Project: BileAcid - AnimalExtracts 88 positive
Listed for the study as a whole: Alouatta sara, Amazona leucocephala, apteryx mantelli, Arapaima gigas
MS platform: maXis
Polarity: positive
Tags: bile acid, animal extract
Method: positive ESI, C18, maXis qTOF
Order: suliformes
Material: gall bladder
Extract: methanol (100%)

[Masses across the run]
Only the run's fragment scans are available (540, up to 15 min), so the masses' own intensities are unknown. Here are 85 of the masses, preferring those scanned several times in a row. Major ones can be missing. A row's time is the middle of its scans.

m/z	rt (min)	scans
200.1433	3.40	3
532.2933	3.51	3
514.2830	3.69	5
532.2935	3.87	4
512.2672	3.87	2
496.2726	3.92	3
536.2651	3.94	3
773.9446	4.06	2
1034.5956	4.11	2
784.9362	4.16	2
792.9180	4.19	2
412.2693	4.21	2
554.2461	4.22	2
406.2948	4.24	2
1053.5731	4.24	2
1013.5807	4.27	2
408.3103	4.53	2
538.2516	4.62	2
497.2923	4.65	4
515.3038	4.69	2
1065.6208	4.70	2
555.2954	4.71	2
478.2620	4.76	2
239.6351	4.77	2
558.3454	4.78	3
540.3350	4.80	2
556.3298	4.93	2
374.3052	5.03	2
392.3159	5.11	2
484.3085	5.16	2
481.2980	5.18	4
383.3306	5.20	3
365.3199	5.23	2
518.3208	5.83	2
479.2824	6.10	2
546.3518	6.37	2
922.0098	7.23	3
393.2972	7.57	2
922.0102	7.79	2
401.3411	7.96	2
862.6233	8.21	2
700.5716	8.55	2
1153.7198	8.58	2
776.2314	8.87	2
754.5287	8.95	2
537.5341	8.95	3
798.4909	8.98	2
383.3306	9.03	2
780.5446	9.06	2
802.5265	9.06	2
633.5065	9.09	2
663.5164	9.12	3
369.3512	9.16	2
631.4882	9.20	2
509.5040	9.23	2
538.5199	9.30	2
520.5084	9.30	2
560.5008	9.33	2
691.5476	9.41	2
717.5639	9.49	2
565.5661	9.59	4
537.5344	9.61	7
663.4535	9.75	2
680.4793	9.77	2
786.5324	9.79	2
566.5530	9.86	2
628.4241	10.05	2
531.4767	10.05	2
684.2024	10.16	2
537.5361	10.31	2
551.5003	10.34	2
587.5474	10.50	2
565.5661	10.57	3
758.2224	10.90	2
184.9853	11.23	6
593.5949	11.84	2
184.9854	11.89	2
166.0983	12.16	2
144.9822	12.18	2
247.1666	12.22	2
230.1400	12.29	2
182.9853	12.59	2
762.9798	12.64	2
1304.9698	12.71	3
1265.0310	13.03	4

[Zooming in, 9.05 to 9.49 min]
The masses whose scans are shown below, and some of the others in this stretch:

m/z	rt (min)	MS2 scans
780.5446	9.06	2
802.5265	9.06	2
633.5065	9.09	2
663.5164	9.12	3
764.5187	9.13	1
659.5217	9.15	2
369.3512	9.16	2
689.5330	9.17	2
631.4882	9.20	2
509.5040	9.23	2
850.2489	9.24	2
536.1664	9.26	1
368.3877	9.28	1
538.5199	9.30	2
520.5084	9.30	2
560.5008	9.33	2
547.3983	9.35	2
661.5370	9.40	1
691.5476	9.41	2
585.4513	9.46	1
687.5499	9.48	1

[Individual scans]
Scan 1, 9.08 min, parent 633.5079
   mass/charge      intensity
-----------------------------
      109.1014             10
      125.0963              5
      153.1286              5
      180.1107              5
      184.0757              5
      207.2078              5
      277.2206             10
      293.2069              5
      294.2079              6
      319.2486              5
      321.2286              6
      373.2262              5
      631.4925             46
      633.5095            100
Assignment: Fragments with one fitting formula: 125.0963 C8H13O+, 109.1014 C8H13+.

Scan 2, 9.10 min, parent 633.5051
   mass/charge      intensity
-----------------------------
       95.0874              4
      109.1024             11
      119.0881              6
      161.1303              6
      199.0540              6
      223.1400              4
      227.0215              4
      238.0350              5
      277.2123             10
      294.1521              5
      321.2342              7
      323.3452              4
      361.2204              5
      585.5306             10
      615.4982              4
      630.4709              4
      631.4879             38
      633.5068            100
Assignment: Ion formula probably C37H70NaO6+.

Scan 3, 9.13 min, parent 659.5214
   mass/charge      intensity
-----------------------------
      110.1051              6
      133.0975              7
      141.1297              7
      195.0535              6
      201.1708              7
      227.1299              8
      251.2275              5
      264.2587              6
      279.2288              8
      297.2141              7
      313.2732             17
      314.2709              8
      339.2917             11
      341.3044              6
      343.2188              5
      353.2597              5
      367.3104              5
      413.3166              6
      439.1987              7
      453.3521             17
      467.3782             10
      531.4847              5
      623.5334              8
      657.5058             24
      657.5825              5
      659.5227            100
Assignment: Ion formula probably C39H72NaO6+. A better scan would help confirm this.

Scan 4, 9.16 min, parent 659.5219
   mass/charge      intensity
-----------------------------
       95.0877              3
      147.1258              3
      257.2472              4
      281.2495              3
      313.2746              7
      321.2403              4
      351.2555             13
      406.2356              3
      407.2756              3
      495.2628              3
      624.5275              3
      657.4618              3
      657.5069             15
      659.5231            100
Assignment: Ion formula probably C39H72NaO6+.

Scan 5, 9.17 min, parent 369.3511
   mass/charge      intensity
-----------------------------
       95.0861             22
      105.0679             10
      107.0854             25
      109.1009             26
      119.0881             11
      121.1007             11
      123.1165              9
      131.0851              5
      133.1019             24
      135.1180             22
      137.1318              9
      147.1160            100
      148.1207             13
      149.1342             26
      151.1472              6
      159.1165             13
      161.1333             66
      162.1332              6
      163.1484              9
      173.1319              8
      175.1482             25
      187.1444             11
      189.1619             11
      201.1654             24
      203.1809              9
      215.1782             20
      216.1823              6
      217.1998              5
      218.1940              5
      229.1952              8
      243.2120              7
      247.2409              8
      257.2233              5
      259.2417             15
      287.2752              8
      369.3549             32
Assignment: Likely formula C27H48O2 ([M+H-2H2O]+, ion C27H45+). (p = 0.83). Class: Steroids and steroid derivatives.
Chance of each structure for C27H48O2 [M+H-2H2O]+: 5-beta-cholestan-3-beta,6-beta-diol, CC(C)CCCC(C)C1CCC2C3CC(O)C4CC(O)CCC4(C)C3CCC12C 13%; CC(C)CCCC(C)C1CCC2C3CCC4CC(O)CC(O)C4(C)C3CCC12C 6%; 5beta-cholestane-3alpha,7alpha-diol, CC(C)CCCC(C)C1CCC2C3C(O)CC4CC(O)CCC4(C)C3CCC12C 5%; 5alpha-Hydroxycholesterol, CC(C)CCCC(C)C1CCC2C3CCC4(O)CC(O)CCC4(C)C3CCC12C 5%; none of these 71%
Annotated peaks: m/z 369.3549 C27H45+ (precursor); m/z 259.2417 C19H31+; m/z 247.2409 C18H31+; m/z 229.1952 C17H25+; m/z 175.1482 C13H19+; m/z 173.1319 C13H17+; m/z 163.1484 C12H19+; m/z 161.1333 C12H17+; m/z 159.1165 C12H15+; m/z 151.1472 C11H19+; m/z 147.1160 C11H15+; m/z 137.1318 C10H17+; m/z 133.1019 C10H13+; m/z 131.0851 C10H11+; m/z 123.1165 C9H15+; m/z 121.1007 C9H13+; m/z 109.1009 C8H13+; m/z 107.0854 C8H11+; m/z 95.0861 C7H11+

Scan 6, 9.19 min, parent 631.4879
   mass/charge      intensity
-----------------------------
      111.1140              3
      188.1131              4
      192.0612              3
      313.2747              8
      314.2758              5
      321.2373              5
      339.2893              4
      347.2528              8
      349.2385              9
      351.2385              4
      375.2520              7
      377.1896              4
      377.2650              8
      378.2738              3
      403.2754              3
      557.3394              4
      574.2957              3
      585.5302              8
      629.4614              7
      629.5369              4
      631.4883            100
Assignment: Ion formula probably C37H68NaO6+. A better scan would help confirm this.

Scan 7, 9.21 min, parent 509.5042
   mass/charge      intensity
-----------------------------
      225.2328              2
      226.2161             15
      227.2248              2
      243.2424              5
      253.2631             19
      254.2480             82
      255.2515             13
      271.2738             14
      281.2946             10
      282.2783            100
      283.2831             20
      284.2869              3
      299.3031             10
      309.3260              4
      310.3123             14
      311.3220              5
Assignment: Tentatively N-[2-(tetradecanoylamino)ethyl]hexadecanamide, CCCCCCCCCCCCCCCC(=O)NCCNC(=O)CCCCCCCCCCCCC or a related isomer (C32H64N2O2, [M+H]+). (p = 0.50). Class: Fatty Acyls.
Annotated peaks: m/z 309.3260 C20H41N2+; m/z 282.2783 C18H36NO+; m/z 281.2946 C18H37N2+; m/z 271.2738 C16H35N2O+; m/z 254.2480 C16H32NO+; m/z 253.2631 C16H33N2+; m/z 243.2424 C14H31N2O+; m/z 226.2161 C14H28NO+

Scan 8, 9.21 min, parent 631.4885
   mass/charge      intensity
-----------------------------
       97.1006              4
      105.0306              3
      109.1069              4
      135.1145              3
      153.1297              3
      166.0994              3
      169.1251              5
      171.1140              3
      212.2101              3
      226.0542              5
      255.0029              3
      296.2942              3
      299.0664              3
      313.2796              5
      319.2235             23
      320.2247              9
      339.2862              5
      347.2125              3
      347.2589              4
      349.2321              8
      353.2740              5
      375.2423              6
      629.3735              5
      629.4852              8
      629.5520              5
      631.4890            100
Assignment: Ion formula probably C37H68NaO6+. A better scan would help confirm this.

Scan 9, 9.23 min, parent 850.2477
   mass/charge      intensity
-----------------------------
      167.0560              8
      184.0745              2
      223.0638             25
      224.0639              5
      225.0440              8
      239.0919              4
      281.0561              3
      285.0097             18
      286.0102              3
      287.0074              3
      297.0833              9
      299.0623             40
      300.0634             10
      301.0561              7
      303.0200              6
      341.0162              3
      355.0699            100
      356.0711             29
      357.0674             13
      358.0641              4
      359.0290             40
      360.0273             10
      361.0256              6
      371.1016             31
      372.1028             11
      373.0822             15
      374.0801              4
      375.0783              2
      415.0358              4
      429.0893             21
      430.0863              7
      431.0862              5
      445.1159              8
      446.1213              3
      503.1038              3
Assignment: Likely siloxane background ion. (p = 0.95)

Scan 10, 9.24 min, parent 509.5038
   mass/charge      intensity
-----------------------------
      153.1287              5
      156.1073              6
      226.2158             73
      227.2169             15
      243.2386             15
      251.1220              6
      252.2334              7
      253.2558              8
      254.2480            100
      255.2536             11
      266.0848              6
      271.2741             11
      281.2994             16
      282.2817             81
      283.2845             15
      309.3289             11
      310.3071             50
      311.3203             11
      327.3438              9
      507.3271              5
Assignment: The ion is C32H65N2O2+. A better scan would help confirm this.

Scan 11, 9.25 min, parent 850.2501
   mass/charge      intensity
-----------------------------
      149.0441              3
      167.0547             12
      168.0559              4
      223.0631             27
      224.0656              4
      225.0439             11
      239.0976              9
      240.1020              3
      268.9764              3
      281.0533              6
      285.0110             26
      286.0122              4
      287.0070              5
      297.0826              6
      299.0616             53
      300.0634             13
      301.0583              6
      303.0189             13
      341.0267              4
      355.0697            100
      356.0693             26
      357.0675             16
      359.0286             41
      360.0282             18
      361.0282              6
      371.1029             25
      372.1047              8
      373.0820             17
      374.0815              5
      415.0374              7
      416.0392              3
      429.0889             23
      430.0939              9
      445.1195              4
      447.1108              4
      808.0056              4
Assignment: Likely siloxane background ion. (p = 0.95)

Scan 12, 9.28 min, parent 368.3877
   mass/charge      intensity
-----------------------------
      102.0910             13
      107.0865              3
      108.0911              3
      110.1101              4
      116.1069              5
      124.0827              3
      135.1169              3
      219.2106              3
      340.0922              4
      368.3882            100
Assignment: Formula candidates: C24H50NO+ 0.40. Fragments with one fitting formula: 135.1169 C10H15+, 116.1069 C6H14NO+, 102.0910 C5H12NO+.

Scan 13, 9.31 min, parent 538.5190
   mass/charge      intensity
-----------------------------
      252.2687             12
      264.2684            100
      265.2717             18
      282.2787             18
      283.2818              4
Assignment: ceramide; Cer 18:1;O2/16:0; C34H67NO3; [M+H]+.
Annotated peaks: m/z 282.2787 C18H36NO+; m/z 264.2684 C18H34N+; m/z 252.2687 C17H34N+

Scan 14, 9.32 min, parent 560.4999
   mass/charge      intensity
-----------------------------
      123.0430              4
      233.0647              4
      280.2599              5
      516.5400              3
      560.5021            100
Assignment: Elutes with scan 13, and the two masses fit one molecule, C34H67NO3, as [M+H]+ there and [M+Na]+ here. That would make the ion C34H67NNaO3+.
Annotated peaks: m/z 560.5021 C34H67NNaO3+ (precursor); m/z 280.2599 C16H35NNaO+; m/z 123.0430 C7H7O2+

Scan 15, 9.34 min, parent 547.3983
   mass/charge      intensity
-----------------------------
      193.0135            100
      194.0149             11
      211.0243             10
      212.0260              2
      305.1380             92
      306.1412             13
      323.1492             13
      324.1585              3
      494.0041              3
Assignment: Likely formula C33H54O6 ([M+H]+, ion C33H55O6+). (p = 0.97). Class: Benzene and substituted derivatives.
Chance of each structure for C33H54O6 [M+H]+: Tris(2-ethylhexyl)trimellitate, CCCCC(CC)COC(=O)c1ccc(C(=O)OCC(CC)CCCC)c(C(=O)OCC(CC)CCCC)c1 27%; trioctyl benzene-1,2,4-tricarboxylate, CCCCCCCCOC(=O)c1ccc(C(=O)OCCCCCCCC)c(C(=O)OCCCCCCCC)c1 19%; tris(6-methylheptyl) benzene-1,2,4-tricarboxylate, CC(C)CCCCCOC(=O)c1ccc(C(=O)OCCCCCC(C)C)c(C(=O)OCCCCCC(C)C)c1 5%; trioctan-2-yl benzene-1,2,4-tricarboxylate, CCCCCCC(C)OC(=O)c1ccc(C(=O)OC(C)CCCCCC)c(C(=O)OC(C)CCCCCC)c1 4%; none of these 45%
Annotated peaks: m/z 323.1492 C17H23O6+; m/z 305.1380 C17H21O5+; m/z 211.0243 C9H7O6+; m/z 193.0135 C9H5O5+

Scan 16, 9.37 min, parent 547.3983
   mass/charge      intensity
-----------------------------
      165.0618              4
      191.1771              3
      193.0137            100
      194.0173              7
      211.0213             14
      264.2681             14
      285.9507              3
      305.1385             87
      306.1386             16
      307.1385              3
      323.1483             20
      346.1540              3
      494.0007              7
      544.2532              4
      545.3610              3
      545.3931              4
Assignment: Likely formula C33H54O6 ([M+H]+, ion C33H55O6+). (p = 0.97). Class: Benzene and substituted derivatives.
Chance of each structure for C33H54O6 [M+H]+: Tris(2-ethylhexyl)trimellitate, CCCCC(CC)COC(=O)c1ccc(C(=O)OCC(CC)CCCC)c(C(=O)OCC(CC)CCCC)c1 27%; trioctyl benzene-1,2,4-tricarboxylate, CCCCCCCCOC(=O)c1ccc(C(=O)OCCCCCCCC)c(C(=O)OCCCCCCCC)c1 19%; tris(6-methylheptyl) benzene-1,2,4-tricarboxylate, CC(C)CCCCCOC(=O)c1ccc(C(=O)OCCCCCC(C)C)c(C(=O)OCCCCCC(C)C)c1 5%; trioctan-2-yl benzene-1,2,4-tricarboxylate, CCCCCCC(C)OC(=O)c1ccc(C(=O)OC(C)CCCCCC)c(C(=O)OC(C)CCCCCC)c1 4%; none of these 45%
Annotated peaks: m/z 323.1483 C17H23O6+; m/z 305.1385 C17H21O5+; m/z 193.0137 C9H5O5+

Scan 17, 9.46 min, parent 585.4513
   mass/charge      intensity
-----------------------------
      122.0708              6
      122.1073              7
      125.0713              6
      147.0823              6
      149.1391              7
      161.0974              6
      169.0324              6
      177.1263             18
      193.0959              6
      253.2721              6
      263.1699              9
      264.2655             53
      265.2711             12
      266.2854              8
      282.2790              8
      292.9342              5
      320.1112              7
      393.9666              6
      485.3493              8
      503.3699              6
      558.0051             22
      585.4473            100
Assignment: Fragments with one fitting formula: 149.1391 C5H17N4O+, 125.0713 C6H9N2O+, 122.0708 C6H8N3+.

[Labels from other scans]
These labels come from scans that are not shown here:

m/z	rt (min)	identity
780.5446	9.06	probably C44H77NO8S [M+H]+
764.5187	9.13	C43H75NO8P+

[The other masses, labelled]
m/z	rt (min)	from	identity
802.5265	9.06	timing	probably [M+Na]+ of the molecule that gives 780.5446 (C44H77NO8S)
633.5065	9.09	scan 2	tentatively C37H70NaO6+
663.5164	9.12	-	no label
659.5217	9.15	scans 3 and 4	tentatively C39H72NaO6+
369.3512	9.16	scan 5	probably C27H48O2 [M+H-2H2O]+
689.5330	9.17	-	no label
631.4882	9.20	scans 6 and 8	tentatively C37H68NaO6+
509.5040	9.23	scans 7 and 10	tentatively N-[2-(tetradecanoylamino)ethyl]hexadecanamide or an isomer, C32H64N2O2 [M+H]+, usually a lab contaminant
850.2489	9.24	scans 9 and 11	probably a siloxane background ion
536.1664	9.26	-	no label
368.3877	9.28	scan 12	no label
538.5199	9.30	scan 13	Cer 18:1;O2/16:0, C34H67NO3 [M+H]+
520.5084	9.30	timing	probably [M+H-H2O]+ of the molecule that gives 538.5199 (Cer 18:1;O2/16:0)
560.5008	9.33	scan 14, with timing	probably [M+Na]+ of the molecule that gives 538.5199 (Cer 18:1;O2/16:0)
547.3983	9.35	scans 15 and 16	probably C33H54O6 [M+H]+
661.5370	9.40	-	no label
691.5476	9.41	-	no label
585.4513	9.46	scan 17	no label
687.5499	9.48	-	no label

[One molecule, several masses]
- At 9.06 min, 2 masses probably come from one molecule, C44H77NO8S: 780.5446 [M+H]+ and 802.5265 [M+Na]+.
- At 9.30 min, 3 masses probably come from one molecule, Cer 18:1;O2/16:0 (C34H67NO3): 538.5199 [M+H]+, 560.5008 [M+Na]+ and 520.5084 [M+H-H2O]+.